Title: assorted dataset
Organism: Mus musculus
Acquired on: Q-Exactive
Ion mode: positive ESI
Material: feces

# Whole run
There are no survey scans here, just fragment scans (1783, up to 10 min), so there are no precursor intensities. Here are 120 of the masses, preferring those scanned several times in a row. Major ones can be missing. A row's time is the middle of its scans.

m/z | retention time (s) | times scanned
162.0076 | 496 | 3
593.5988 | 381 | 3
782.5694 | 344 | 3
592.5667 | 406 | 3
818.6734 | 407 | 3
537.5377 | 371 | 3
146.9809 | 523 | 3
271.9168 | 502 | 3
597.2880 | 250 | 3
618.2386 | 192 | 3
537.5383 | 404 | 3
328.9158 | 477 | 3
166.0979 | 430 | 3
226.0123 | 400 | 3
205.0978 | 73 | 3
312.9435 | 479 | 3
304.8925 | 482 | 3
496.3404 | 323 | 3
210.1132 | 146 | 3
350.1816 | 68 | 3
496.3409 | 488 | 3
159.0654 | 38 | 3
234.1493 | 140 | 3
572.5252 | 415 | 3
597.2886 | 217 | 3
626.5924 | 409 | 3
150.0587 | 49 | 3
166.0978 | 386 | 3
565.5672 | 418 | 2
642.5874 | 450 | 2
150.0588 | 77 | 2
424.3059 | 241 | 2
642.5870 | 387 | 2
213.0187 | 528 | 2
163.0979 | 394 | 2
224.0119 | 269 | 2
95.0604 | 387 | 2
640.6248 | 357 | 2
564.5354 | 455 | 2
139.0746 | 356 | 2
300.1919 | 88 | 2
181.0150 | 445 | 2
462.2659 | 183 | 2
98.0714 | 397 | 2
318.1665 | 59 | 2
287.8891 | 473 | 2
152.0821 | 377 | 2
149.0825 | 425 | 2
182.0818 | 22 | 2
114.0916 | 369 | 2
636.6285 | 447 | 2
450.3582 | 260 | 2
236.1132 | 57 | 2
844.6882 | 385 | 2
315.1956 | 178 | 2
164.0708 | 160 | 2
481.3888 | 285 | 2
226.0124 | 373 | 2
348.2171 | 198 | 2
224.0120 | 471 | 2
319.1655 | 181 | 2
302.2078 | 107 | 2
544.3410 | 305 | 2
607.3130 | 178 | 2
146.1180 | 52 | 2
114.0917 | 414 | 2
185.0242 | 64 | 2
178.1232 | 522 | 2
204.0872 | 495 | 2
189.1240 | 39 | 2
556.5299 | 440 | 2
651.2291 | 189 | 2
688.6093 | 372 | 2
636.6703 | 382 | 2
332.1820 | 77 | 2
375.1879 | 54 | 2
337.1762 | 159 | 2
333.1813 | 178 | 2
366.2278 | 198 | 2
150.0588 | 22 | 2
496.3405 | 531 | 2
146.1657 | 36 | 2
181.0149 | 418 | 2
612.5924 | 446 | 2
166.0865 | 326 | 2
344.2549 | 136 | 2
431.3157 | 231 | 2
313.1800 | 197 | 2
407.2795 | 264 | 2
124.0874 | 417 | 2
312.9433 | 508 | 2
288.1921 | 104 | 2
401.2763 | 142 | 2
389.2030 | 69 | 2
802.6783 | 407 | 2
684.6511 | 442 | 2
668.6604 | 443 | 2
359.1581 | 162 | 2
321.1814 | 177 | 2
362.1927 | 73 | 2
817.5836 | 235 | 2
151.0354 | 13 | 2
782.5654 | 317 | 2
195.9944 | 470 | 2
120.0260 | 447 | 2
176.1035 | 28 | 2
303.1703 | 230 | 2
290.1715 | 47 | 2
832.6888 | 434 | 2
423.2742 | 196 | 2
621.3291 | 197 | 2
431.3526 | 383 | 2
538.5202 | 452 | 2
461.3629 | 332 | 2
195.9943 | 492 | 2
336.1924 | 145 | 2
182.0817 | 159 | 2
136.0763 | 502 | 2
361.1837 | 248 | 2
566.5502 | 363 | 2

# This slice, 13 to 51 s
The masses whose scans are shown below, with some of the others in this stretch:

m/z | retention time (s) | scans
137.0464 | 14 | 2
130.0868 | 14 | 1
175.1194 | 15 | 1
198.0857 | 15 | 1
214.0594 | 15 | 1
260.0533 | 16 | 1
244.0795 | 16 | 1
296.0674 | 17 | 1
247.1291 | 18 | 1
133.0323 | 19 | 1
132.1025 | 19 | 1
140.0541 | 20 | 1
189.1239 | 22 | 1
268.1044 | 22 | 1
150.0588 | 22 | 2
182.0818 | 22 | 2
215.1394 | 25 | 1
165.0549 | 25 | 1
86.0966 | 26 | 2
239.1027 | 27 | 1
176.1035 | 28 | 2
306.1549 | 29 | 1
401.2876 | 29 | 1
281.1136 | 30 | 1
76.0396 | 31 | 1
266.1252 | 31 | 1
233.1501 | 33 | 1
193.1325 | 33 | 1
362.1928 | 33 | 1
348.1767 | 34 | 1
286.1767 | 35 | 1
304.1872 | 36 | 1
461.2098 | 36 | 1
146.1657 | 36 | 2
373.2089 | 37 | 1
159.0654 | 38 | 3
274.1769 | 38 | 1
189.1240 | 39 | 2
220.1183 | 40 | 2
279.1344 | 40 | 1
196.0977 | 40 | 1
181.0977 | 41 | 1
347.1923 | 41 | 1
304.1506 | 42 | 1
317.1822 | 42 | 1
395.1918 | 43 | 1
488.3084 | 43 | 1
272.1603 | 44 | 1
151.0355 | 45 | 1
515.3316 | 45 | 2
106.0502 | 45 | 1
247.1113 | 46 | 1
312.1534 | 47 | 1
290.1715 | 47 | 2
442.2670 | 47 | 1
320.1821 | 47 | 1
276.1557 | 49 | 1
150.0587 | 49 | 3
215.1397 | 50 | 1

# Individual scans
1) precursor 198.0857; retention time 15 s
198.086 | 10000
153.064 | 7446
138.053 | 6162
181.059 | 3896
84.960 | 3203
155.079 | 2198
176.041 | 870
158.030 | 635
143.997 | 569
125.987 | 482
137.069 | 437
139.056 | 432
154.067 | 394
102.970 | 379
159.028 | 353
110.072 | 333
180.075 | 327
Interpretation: [M+Na]+ of C6H13N3O3. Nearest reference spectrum Citrulline, NC(=O)NCCCC(N)C(=O)O; the fit is partial, so an isomer is as likely. Belongs to Organic acids and derivatives / Carboxylic acids and derivatives.
Annotated peaks:
  198.086: C6H13N3NaO3+ (precursor)
  181.059: C6H10N2NaO3+ loss of NH3
  180.075: C6H11N3NaO2+ loss of H2O
  155.079: C5H12N2NaO2+ loss of HNCO
  153.064: C5H10N2NaO2+ loss of CH3NO
  138.053: C5H9NNaO2+ loss of CH4N2O
  137.069: C5H10N2NaO+ loss of CH3NO2

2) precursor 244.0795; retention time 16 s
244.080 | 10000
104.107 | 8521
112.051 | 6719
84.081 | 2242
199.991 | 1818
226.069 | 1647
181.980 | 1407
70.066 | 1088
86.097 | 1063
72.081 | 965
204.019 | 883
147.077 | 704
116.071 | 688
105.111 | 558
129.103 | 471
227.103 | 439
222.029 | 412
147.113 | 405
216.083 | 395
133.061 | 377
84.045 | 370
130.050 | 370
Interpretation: Ion C8H15NNaO6+, likely [M+Na]+ of C8H15NO6; structure open. Likely class: Organooxygen compounds.
Annotated peaks:
  244.080: C8H15NNaO6+ (precursor)
  226.069: C8H13NNaO5+ loss of H2O
  130.050: C5H8NO3+
  116.071: C5H10NO2+
  104.107: C5H14NO+
  86.097: C5H12N+
  84.081: C5H10N+
  84.045: C4H6NO+
  72.081: C4H10N+
  70.066: C4H8N+
Candidates for C8H15NO6 [M+Na]+, with the chance of each:
  CN(C=O)C1C(O)OC(CO)C(O)C1O 0.26
  N-Acetyl-D-Mannosamine, CC(=O)NC(C=O)C(O)C(O)C(O)CO 0.11
  N-acetylglucosamine, CC(=O)NC1C(O)OC(CO)C(O)C1O 0.10
  not listed 0.53

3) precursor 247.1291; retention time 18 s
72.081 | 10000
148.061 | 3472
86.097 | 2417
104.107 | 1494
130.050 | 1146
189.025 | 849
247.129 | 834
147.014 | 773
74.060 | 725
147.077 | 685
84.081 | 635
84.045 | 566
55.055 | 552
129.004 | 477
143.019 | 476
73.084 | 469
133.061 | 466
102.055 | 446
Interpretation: Ion C10H19N2O5+, likely [M+H]+ of C10H18N2O5; structure open. Likely class: Carboxylic acids and derivatives.
Annotated peaks:
  247.129: C10H19N2O5+ (precursor)
  148.061: C5H10NO4+ loss of C5H9NO
  147.077: C5H11N2O3+
  133.061: C4H9N2O3+
  130.050: C5H8NO3+
  104.107: C5H14NO+
  102.055: C4H8NO2+
  86.097: C5H12N+
  84.081: C5H10N+
  84.045: C4H6NO+
  74.060: C3H8NO+
  72.081: C4H10N+
  55.055: C4H7+

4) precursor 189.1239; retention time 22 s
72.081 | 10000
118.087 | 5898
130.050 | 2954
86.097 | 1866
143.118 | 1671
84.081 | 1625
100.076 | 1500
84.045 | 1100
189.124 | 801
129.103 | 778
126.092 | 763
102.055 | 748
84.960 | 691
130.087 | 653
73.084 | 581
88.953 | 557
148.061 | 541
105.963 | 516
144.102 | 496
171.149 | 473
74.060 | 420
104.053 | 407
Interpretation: Ion C8H17N2O3+, likely [M+H]+ of C8H16N2O3; structure open. Likely class: Carboxylic acids and derivatives.
Annotated peaks:
  189.124: C8H17N2O3+ (precursor)
  144.102: C7H14NO2+ loss of CH3NO
  143.118: C7H15N2O+ loss of CH2O2
  130.087: C6H12NO2+ loss of C2H5NO
  130.050: C5H8NO3+ loss of C3H9N
  129.103: C6H13N2O+ loss of C2H4O2
  126.092: C7H12NO+ loss of CH5NO2
  118.087: C5H12NO2+ loss of C3H5NO
  102.055: C4H8NO2+ loss of C4H9NO
  100.076: C5H10NO+ loss of C3H7NO2
  86.097: C5H12N+
  84.081: C5H10N+
  84.045: C4H6NO+
  74.060: C3H8NO+
  72.081: C4H10N+
Candidates for C8H16N2O3 [M+H]+, with the chance of each:
  Ala-Val, CC(N)C(=O)NC(C(=O)O)C(C)C 0.15
  2-(3-aminopropanoylamino)-3-methylbutanoic acid, CC(C)C(NC(=O)CCN)C(=O)O 0.04
  not listed 0.81

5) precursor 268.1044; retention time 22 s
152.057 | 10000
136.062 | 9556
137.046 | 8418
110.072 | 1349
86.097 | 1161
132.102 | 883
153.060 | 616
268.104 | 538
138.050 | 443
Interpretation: Ion C10H14N5O4+, likely [M+H]+ of C10H13N5O4; structure open.
Annotated peaks:
  268.104: C10H14N5O4+ (precursor)
  152.057: C5H6N5O+
  137.046: C5H5N4O+
  136.062: C5H6N5+
  110.072: C5H8N3+
Candidates for C10H13N5O4 [M+H]+, with the chance of each:
  2'-Deoxyguanosine, N=c1nc(O)c2ncn(C3CC(O)C(CO)O3)c2[nH]1 0.14
  not listed 0.86

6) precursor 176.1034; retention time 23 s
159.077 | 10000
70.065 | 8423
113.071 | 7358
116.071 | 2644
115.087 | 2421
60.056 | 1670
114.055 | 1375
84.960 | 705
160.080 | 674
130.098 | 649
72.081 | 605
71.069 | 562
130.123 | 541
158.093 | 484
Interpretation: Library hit: Citrulline; C6H13N3O3; [M+H]+; NC(=O)NCCCC(N)C(=O)O. Class: Organic acids and derivatives > Carboxylic acids and derivatives.
Annotated peaks:
  159.077: C6H11N2O3+ loss of NH3
  130.098: C5H12N3O+ loss of CH2O2
  116.071: C5H10NO2+ (*CCCC(N)C(=O)O)
  115.087: C5H11N2O+ loss of CH3NO2
  114.055: C5H8NO2+ loss of CH6N2O
  113.071: C5H9N2O+ loss of CH5NO2
  70.065: C4H8N+

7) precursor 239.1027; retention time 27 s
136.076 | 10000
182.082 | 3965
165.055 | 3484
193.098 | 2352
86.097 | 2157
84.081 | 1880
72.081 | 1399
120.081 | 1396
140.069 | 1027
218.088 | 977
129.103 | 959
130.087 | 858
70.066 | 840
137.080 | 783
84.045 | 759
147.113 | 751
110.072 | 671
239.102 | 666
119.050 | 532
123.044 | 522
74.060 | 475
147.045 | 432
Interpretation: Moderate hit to Gly-Tyr, C(Cc1ccc(O)cc1)(NC(=O)CN)C(=O)O; C11H14N2O4 as [M+H]+. The formula is firmer than the structure.
Annotated peaks:
  239.102: C11H15N2O4+ (precursor)
  193.098: C10H13N2O2+ loss of CH2O2
  182.082: C9H12NO3+ loss of C2H3NO
  165.055: C9H9O3+ loss of C2H6N2O
  147.045: C9H7O2+ loss of C2H8N2O2
  136.076: C8H10NO+
  130.087: C6H12NO2+
  123.044: C7H7O2+
  120.081: C8H10N+
  119.050: C8H7O+
  86.097: C5H12N+
  84.081: C5H10N+
  72.081: C4H10N+
  70.066: C4H8N+

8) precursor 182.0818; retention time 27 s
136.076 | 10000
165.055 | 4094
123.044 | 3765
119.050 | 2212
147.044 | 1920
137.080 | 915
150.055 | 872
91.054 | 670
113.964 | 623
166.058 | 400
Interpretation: Neutral formula C9H11NO3 ([M+H]+); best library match Tyrosine, SMILES NC(Cc1ccc(O)cc1)C(=O)O.
Annotated peaks:
  165.055: C9H9O3+ loss of NH3
  147.044: C9H7O2+ loss of H2O + NH3
  136.076: C8H10NO+ loss of CH2O2
  123.044: C7H7O2+ loss of C2H5NO
  119.050: C8H7O+ loss of CH5NO2
  91.054: C7H7+ loss of C2H5NO3

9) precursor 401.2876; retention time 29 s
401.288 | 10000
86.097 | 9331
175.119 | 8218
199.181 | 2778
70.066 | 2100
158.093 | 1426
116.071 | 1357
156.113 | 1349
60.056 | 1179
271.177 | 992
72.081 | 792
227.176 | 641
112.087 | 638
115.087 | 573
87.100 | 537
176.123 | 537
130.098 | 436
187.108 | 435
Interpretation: isoleucylleucylarginine, CCC(C)C(N)C(=O)NC(CC(C)C)C(=O)NC(CCCN=C(N)N)C(=O)O or a close isomer (C18H36N6O4, [M+H]+). Likely class: Polypeptides.
Annotated peaks:
  401.288: C18H37N6O4+ (precursor)
  271.177: C12H23N4O3+
  227.176: C12H23N2O2+
  199.181: C11H23N2O+
  187.108: C8H15N2O3+
  175.119: C6H15N4O2+
  158.093: C6H12N3O2+
  156.113: C7H14N3O+
  130.098: C5H12N3O+
  116.071: C5H10NO2+
  115.087: C5H11N2O+
  112.087: C5H10N3+
  86.097: C5H12N+
  72.081: C4H10N+
  70.066: C4H8N+

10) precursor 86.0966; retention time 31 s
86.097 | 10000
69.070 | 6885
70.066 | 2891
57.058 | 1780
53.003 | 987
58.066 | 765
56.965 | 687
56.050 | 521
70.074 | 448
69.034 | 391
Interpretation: Composition C5H12N+; not identified further. Possibly formed in the source.
Annotated peaks:
  86.097: C5H12N+ (precursor)
  70.066: C4H8N+ loss of CH4
  69.070: C5H9+ loss of NH3
  58.066: C3H8N+ loss of C2H4
  56.050: C3H6N+ loss of C2H6

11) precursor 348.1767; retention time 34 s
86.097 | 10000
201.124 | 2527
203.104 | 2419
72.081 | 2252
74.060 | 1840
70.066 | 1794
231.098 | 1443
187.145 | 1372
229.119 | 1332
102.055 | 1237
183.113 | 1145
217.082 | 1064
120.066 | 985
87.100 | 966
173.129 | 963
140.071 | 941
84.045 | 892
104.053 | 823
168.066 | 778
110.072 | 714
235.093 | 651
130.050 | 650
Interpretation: Ion C14H26N3O7+, likely [M+H]+ of C14H25N3O7; structure open. Likely class: Polypeptides.
Annotated peaks:
  235.093: C8H15N2O6+
  231.098: C9H15N2O5+
  229.119: C10H17N2O4+
  217.082: C8H13N2O5+
  203.104: C8H15N2O4+
  201.124: C9H17N2O3+
  187.145: C9H19N2O2+
  183.113: C9H15N2O2+
  173.129: C8H17N2O2+
  168.066: C8H10NO3+
  140.071: C7H10NO2+
  130.050: C5H8NO3+
  120.066: C4H10NO3+
  110.072: C5H8N3+
  102.055: C4H8NO2+
  86.097: C5H12N+
  84.045: C4H6NO+
  74.060: C3H8NO+
  72.081: C4H10N+
  70.066: C4H8N+

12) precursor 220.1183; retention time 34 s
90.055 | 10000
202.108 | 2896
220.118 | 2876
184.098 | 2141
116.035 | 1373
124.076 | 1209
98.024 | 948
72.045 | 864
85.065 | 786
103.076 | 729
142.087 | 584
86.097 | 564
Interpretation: Neutral formula C9H17NO5 ([M+H]+); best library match pantothenic acid, SMILES OC(=O)CCNC(=O)C(O)C(C)(C)CO. Stereochemistry is not determined. Compound class: Organic oxygen compounds > Organooxygen compounds.
Annotated peaks:
  220.118: C9H18NO5+ (precursor)
  202.108: C9H16NO4+ loss of H2O
  184.098: C9H14NO3+ loss of 2 H2O
  142.087: C7H12NO2+ loss of C2H6O3
  124.076: C7H10NO+
  116.035: C4H6NO3+ (*C(=O)NCCC(=O)O)
  103.076: C5H11O2+ (*C(O)C(C)(C)CO)
  98.024: C4H4NO2+
  90.055: C3H8NO2+
  86.097: C5H12N+
  85.065: C5H9O+
  72.045: C3H6NO+

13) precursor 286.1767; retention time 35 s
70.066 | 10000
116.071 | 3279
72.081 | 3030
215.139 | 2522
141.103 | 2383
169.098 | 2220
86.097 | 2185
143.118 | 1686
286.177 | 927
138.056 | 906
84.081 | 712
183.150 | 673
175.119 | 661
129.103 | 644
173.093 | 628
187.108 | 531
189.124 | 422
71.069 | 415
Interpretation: Ion C13H24N3O4+, likely [M+H]+ of C13H23N3O4; structure open.
Annotated peaks:
  286.177: C13H24N3O4+ (precursor)
  215.139: C10H19N2O3+ loss of C3H5NO
  189.124: C8H17N2O3+ loss of C5H7NO
  187.108: C8H15N2O3+ loss of C5H9NO
  183.150: C10H19N2O+
  173.093: C7H13N2O3+
  169.098: C8H13N2O2+
  143.118: C7H15N2O+
  141.103: C7H13N2O+
  138.056: C7H8NO2+
  129.103: C6H13N2O+
  116.071: C5H10NO2+
  86.097: C5H12N+
  84.081: C5H10N+
  72.081: C4H10N+
  70.066: C4H8N+

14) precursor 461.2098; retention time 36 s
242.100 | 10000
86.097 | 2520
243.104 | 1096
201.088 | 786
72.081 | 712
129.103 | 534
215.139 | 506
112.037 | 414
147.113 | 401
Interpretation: Elutes with scan 12, and the two masses fit one molecule, C9H17NO5, as [M+H]+ there and [2M+Na]+ here. That would make the ion C18H34N2NaO10+.
Annotated peaks:
  242.100: C9H17NNaO5+
  215.139: C10H19N2O3+
  201.088: C8H13N2O4+
  147.113: C6H15N2O2+
  129.103: C6H13N2O+
  112.037: C3H7NNaO2+
  86.097: C5H12N+
  72.081: C4H10N+

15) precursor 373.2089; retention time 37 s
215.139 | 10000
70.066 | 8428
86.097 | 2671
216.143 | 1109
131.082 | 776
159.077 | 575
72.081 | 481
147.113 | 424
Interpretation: Ion C16H29N4O6+, likely [M+H]+ of C16H28N4O6; structure open. Likely class: Polypeptides.
Annotated peaks:
  215.139: C10H19N2O3+
  159.077: C6H11N2O3+
  147.113: C6H15N2O2+
  131.082: C5H11N2O2+
  86.097: C5H12N+
  72.081: C4H10N+
  70.066: C4H8N+
Candidates for C16H28N4O6 [M+H]+, with the chance of each:
  CC(NC(=O)C(N)CO)C(=O)N1CCCC1C(=O)NC(C(=O)O)C(C)C (in silico) 0.06
  CC(N)C(=O)NC(CO)C(=O)N1CCCC1C(=O)NC(C(=O)O)C(C)C (in silico) 0.06
  not listed 0.88

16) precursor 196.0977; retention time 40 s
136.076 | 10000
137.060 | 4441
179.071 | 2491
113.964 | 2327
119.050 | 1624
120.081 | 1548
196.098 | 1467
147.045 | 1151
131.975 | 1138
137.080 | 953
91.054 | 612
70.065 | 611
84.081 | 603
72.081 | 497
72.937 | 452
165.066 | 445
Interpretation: [M+H]+ of C10H13NO3. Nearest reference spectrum Tyrosine methyl ester, COC(=O)C(N)Cc1ccc(O)cc1; the fit is partial, so an isomer is as likely. (Organic acids and derivatives > Carboxylic acids and derivatives).
Annotated peaks:
  196.098: C10H14NO3+ (precursor)
  179.071: C10H11O3+ loss of NH3
  147.045: C9H7O2+
  137.060: C8H9O2+ loss of C2H5NO
  136.076: C8H10NO+ loss of C2H4O2
  119.050: C8H7O+ loss of C2H7NO2
  91.054: C7H7+

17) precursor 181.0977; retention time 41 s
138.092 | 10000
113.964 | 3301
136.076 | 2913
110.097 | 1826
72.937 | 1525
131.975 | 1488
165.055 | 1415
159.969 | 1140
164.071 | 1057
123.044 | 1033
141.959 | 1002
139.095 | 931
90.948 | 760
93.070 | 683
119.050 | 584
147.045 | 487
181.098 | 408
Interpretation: Composition C9H13N2O2+; not identified further.
Annotated peaks:
  181.098: C9H13N2O2+ (precursor)
  164.071: C9H10NO2+ loss of NH3
  138.092: C8H12NO+ loss of HNCO
  136.076: C8H10NO+ loss of CH3NO
  123.044: C7H7O2+ loss of C2H6N2
  119.050: C8H7O+ loss of CH6N2O
  110.097: C7H12N+ loss of C2HNO2
  93.070: C7H9+ loss of C2H4N2O2

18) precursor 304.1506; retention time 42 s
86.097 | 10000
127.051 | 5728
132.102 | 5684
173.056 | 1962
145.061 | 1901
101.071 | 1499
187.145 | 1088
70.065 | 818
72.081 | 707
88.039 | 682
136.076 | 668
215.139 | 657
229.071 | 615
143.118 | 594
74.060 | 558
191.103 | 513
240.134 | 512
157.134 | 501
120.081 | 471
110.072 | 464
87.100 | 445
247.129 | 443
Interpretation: Ion C12H22N3O6+, likely [M+H]+ of C12H21N3O6; structure open.
Annotated peaks:
  247.129: C10H19N2O5+ loss of C2H3NO
  240.134: C11H18N3O3+ loss of CH2O2 + H2O
  229.071: C10H13O6+ loss of C2H9N3
  215.139: C10H19N2O3+ loss of C2H3NO3
  191.103: C7H15N2O4+
  187.145: C9H19N2O2+
  173.056: C6H9N2O4+
  157.134: C8H17N2O+
  145.061: C5H9N2O3+
  143.118: C7H15N2O+
  136.076: C8H10NO+
  132.102: C6H14NO2+
  127.051: C5H7N2O2+
  120.081: C8H10N+
  110.072: C5H8N3+
  101.071: C4H9N2O+
  88.039: C3H6NO2+
  86.097: C5H12N+
  74.060: C3H8NO+
  72.081: C4H10N+
  70.065: C4H8N+
Candidates for C12H21N3O6 [M+H]+, with the chance of each:
  Gly-Asp-Leu, CC(C)CC(NC(=O)C(CC(=O)O)NC(=O)CN)C(=O)O 0.11
  Gly-Asp-Ile, CCC(C)C(NC(=O)C(CC(=O)O)NC(=O)CN)C(=O)O 0.11
  not listed 0.78

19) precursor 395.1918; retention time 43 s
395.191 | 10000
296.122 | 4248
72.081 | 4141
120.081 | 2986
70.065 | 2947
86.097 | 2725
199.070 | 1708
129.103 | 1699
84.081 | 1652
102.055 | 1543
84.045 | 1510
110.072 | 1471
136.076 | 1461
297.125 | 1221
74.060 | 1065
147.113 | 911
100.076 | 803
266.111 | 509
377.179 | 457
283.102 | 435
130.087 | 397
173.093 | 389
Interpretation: Ion C16H28N4NaO6+, likely [M+Na]+ of C16H28N4O6; structure open. Likely class: Polypeptides.
Annotated peaks:
  395.191: C16H28N4NaO6+ (precursor)
  377.179: C16H26N4NaO5+ loss of H2O
  296.122: C11H19N3NaO5+ loss of C5H9NO
  283.102: C9H16N4NaO5+
  266.111: C10H17N3NaO4+
  199.070: C6H12N2NaO4+
  173.093: C7H13N2O3+
  147.113: C6H15N2O2+
  136.076: C8H10NO+
  130.087: C6H12NO2+
  129.103: C6H13N2O+
  120.081: C8H10N+
  110.072: C5H8N3+
  102.055: C4H8NO2+
  100.076: C5H10NO+
  86.097: C5H12N+
  84.081: C5H10N+
  84.045: C4H6NO+
  74.060: C3H8NO+
  72.081: C4H10N+
  70.065: C4H8N+
Candidates for C16H28N4O6 [M+Na]+, with the chance of each:
  CC(N)C(=O)NC(CO)C(=O)N1CCCC1C(=O)NC(C(=O)O)C(C)C (in silico) 0.21
  not listed 0.79

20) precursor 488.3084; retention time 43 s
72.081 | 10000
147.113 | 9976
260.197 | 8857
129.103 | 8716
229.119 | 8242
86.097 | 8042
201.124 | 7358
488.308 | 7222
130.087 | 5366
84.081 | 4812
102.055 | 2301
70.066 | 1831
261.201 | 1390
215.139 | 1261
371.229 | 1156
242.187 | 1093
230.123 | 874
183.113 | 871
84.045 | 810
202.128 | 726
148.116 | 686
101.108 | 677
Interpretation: Ion C22H42N5O7+, likely [M+H]+ of C22H41N5O7; structure open. Likely class: Polypeptides.
Annotated peaks:
  488.308: C22H42N5O7+ (precursor)
  371.229: C17H31N4O5+
  260.197: C12H26N3O3+
  242.187: C12H24N3O2+
  229.119: C10H17N2O4+
  215.139: C10H19N2O3+
  201.124: C9H17N2O3+
  183.113: C9H15N2O2+
  147.113: C6H15N2O2+
  130.087: C6H12NO2+
  129.103: C6H13N2O+
  102.055: C4H8NO2+
  101.108: C5H13N2+
  86.097: C5H12N+
  84.081: C5H10N+
  84.045: C4H6NO+
  72.081: C4H10N+
  70.066: C4H8N+

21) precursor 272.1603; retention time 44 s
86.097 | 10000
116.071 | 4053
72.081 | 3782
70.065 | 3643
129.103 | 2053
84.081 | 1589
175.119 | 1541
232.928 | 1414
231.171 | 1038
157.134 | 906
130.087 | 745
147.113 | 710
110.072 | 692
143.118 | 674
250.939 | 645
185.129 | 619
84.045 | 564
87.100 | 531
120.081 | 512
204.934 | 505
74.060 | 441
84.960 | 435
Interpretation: Ion C12H22N3O4+, likely [M+H]+ of C12H21N3O4; structure open. Likely class: Carboxylic acids and derivatives.
Annotated peaks:
  185.129: C9H17N2O2+ loss of C3H5NO2
  157.134: C8H17N2O+
  147.113: C6H15N2O2+
  143.118: C7H15N2O+
  130.087: C6H12NO2+
  129.103: C6H13N2O+
  120.081: C8H10N+
  116.071: C5H10NO2+
  110.072: C5H8N3+
  86.097: C5H12N+
  84.081: C5H10N+
  84.045: C4H6NO+
  74.060: C3H8NO+
  72.081: C4H10N+
  70.065: C4H8N+
Candidates for C12H21N3O4 [M+H]+, with the chance of each:
  Gly-Val-Pro, CC(C)C(NC(=O)CN)C(=O)N1CCCC1C(=O)O 0.28
  not listed 0.72

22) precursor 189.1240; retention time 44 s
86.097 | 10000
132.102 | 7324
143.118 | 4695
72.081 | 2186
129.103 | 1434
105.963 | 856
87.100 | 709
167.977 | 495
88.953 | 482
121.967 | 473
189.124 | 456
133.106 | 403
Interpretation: Ion C8H17N2O3+, likely [M+H]+ of C8H16N2O3; structure open. Likely class: Carboxylic acids and derivatives.
Annotated peaks:
  189.124: C8H17N2O3+ (precursor)
  143.118: C7H15N2O+ loss of CH2O2
  132.102: C6H14NO2+ loss of C2H3NO
  129.103: C6H13N2O+ loss of C2H4O2
  86.097: C5H12N+
  72.081: C4H10N+
Candidates for C8H16N2O3 [M+H]+, with the chance of each:
  Gly-Ile, CCC(C)C(NC(=O)CN)C(=O)O 0.14
  Gly-Leu, CC(C)CC(NC(=O)CN)C(=O)O 0.07
  not listed 0.79

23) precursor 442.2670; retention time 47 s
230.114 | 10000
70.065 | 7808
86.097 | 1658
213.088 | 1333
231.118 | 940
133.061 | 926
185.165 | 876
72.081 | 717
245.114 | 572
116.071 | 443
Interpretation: Ion C20H36N5O6+, likely [M+H]+ of C20H35N5O6; structure open.
Annotated peaks:
  245.114: C10H17N2O5+
  230.114: C9H16N3O4+
  213.088: C9H13N2O4+
  185.165: C10H21N2O+
  133.061: C4H9N2O3+
  116.071: C5H10NO2+
  86.097: C5H12N+
  72.081: C4H10N+
  70.065: C4H8N+
Candidates for C20H35N5O6 [M+H]+, with the chance of each:
  CC(C)CC(N)C(=O)NC(C(=O)N1CCCC1C(=O)NC(CC(N)=O)C(=O)O)C(C)C (in silico) 0.07
  CCC(C)C(N)C(=O)NC(C(=O)N1CCCC1C(=O)NC(CC(N)=O)C(=O)O)C(C)C (in silico) 0.04
  not listed 0.89

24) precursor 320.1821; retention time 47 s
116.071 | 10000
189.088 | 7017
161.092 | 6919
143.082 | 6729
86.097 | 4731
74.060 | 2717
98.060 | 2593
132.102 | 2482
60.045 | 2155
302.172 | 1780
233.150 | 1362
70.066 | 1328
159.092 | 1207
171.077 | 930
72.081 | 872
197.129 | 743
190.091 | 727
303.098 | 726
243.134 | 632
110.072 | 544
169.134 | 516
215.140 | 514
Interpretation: Ion C13H26N3O6+, likely [M+H]+ of C13H25N3O6; structure open. Likely class: Carboxylic acids and derivatives.
Annotated peaks:
  302.172: C13H24N3O5+ loss of H2O
  243.134: C11H19N2O4+ loss of C2H7NO2
  233.150: C10H21N2O4+ loss of C3H5NO2
  215.140: C10H19N2O3+
  197.129: C10H17N2O2+
  189.088: C7H13N2O4+
  171.077: C7H11N2O3+
  169.134: C9H17N2O+
  161.092: C6H13N2O3+
  159.092: C10H11N2+
  143.082: C6H11N2O2+
  132.102: C6H14NO2+
  116.071: C5H10NO2+
  110.072: C5H8N3+
  98.060: C5H8NO+
  86.097: C5H12N+
  74.060: C3H8NO+
  72.081: C4H10N+
  70.066: C4H8N+
  60.045: C2H6NO+
Candidates for C13H25N3O6 [M+H]+, with the chance of each:
  Ser-Thr-Ile, CCC(C)C(NC(=O)C(NC(=O)C(N)CO)C(C)O)C(=O)O 0.11
  Ser-Thr-Leu, CC(C)CC(NC(=O)C(NC(=O)C(N)CO)C(C)O)C(=O)O 0.09
  not listed 0.80

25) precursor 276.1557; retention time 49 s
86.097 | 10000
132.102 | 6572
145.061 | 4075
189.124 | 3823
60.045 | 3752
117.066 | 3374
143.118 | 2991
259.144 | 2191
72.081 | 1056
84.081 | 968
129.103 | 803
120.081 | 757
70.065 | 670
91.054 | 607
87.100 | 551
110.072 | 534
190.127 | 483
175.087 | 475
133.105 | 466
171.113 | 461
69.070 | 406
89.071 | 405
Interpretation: Ion C11H22N3O5+, likely [M+H]+ of C11H21N3O5; structure open. Likely class: Carboxylic acids and derivatives.
Annotated peaks:
  189.124: C8H17N2O3+ loss of C3H5NO2
  175.087: C10H11N2O+
  171.113: C8H15N2O2+
  145.061: C5H9N2O3+
  143.118: C7H15N2O+
  132.102: C6H14NO2+
  129.103: C6H13N2O+
  120.081: C8H10N+
  117.066: C4H9N2O2+
  110.072: C5H8N3+
  91.054: C7H7+
  89.071: C3H9N2O+
  86.097: C5H12N+
  84.081: C5H10N+
  72.081: C4H10N+
  70.065: C4H8N+
  69.070: C5H9+
  60.045: C2H6NO+
Candidates for C11H21N3O5 [M+H]+, with the chance of each:
  Ser-Gly-Leu, CC(C)CC(NC(=O)CNC(=O)C(N)CO)C(=O)O 0.45
  Ser-Gly-Ile, CCC(C)C(NC(=O)CNC(=O)C(N)CO)C(=O)O 0.05
  not listed 0.50

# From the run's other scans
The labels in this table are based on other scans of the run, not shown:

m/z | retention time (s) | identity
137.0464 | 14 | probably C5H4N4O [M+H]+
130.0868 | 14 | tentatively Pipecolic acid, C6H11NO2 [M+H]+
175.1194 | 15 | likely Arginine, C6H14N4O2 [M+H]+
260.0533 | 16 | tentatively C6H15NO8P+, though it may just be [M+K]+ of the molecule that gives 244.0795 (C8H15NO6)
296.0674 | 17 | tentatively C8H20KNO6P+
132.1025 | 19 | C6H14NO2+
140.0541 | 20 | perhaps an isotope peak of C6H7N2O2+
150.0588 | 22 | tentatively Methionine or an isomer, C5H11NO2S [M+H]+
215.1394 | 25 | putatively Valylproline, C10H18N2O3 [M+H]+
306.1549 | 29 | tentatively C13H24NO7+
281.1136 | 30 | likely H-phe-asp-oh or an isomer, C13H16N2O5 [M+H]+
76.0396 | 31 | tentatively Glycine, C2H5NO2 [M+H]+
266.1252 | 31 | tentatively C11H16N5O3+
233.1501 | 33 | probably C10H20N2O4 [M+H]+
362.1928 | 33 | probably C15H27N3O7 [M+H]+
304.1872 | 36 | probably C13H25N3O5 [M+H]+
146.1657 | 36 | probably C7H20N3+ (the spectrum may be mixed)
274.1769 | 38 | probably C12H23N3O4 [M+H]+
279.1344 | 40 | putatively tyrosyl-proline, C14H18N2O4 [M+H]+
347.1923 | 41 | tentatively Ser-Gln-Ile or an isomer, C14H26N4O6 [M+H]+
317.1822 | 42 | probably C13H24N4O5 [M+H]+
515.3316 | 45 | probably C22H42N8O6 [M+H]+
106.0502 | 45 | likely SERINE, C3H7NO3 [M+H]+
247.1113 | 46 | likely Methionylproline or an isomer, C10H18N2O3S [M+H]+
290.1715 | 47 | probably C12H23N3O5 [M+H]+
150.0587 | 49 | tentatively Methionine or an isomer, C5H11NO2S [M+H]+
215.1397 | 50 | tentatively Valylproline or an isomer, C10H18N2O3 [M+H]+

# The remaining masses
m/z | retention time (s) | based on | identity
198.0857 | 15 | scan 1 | tentatively Citrulline or an isomer, C6H13N3O3 [M+Na]+
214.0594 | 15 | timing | probably [M+K]+ of the molecule that gives 198.0857 (tentatively Citrulline or an isomer)
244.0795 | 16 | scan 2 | probably C8H15NO6 [M+Na]+
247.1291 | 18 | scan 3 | probably C10H18N2O5 [M+H]+
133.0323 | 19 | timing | probably [M+H-NH3]+ of the molecule that gives 150.0588 (tentatively Methionine or an isomer)
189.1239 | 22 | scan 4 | probably C8H16N2O3 [M+H]+
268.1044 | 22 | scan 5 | probably C10H13N5O4 [M+H]+
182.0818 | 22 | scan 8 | putatively Tyrosine, C9H11NO3 [M+H]+
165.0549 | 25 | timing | probably [M+H-NH3]+ of the molecule that gives 182.0818 (putatively Tyrosine)
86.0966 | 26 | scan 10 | C5H12N+
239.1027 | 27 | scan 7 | tentatively Gly-Tyr or an isomer, C11H14N2O4 [M+H]+
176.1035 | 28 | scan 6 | putatively Citrulline, C6H13N3O3 [M+H]+
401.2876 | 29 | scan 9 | isoleucylleucylarginine or an isomer, C18H36N6O4 [M+H]+
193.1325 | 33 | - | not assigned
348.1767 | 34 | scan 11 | probably C14H25N3O7 [M+H]+
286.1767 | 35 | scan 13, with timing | probably [M+H-H2O]+ of the molecule that gives 304.1872 (C13H25N3O5)
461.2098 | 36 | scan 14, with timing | probably [2M+Na]+ of the molecule that gives 220.1183 (putatively pantothenic acid)
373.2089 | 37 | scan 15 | probably C16H28N4O6 [M+H]+
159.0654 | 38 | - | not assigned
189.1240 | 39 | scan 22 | probably C8H16N2O3 [M+H]+
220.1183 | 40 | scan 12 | putatively pantothenic acid, C9H17NO5 [M+H]+
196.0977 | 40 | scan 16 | tentatively Tyrosine methyl ester or an isomer, C10H13NO3 [M+H]+
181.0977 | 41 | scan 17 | C9H13N2O2+
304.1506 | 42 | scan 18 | probably C12H21N3O6 [M+H]+
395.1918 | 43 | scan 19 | probably C16H28N4O6 [M+Na]+
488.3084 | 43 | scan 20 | probably C22H41N5O7 [M+H]+
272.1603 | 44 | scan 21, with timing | probably [M+H-H2O]+ of the molecule that gives 290.1715 (C12H23N3O5)
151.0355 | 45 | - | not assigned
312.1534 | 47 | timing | probably [M+Na]+ of the molecule that gives 290.1715 (C12H23N3O5)
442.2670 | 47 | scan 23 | probably C20H35N5O6 [M+H]+
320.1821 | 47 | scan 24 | probably C13H25N3O6 [M+H]+
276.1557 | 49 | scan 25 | probably C11H21N3O5 [M+H]+

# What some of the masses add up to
- At 15 s, 2 masses probably come from one molecule, tentatively Citrulline or an isomer (C6H13N3O3): 198.0857 [M+Na]+ and 214.0594 [M+K]+.
- At 22 s, 2 masses probably come from one molecule, tentatively Methionine or an isomer (C5H11NO2S): 150.0588 [M+H]+ and 133.0323 [M+H-NH3]+.
- At 22 s, 2 masses probably come from one molecule, putatively Tyrosine (C9H11NO3): 182.0818 [M+H]+ and 165.0549 [M+H-NH3]+.
- At 36 s, 2 masses probably come from one molecule, C13H25N3O5: 304.1872 [M+H]+ and 286.1767 [M+H-H2O]+.
- At 40 s, 2 masses probably come from one molecule, putatively pantothenic acid (C9H17NO5): 220.1183 [M+H]+ and 461.2098 [2M+Na]+.
- At 47 s, 3 masses probably come from one molecule, C12H23N3O5: 290.1715 [M+H]+, 312.1534 [M+Na]+ and 272.1603 [M+H-H2O]+.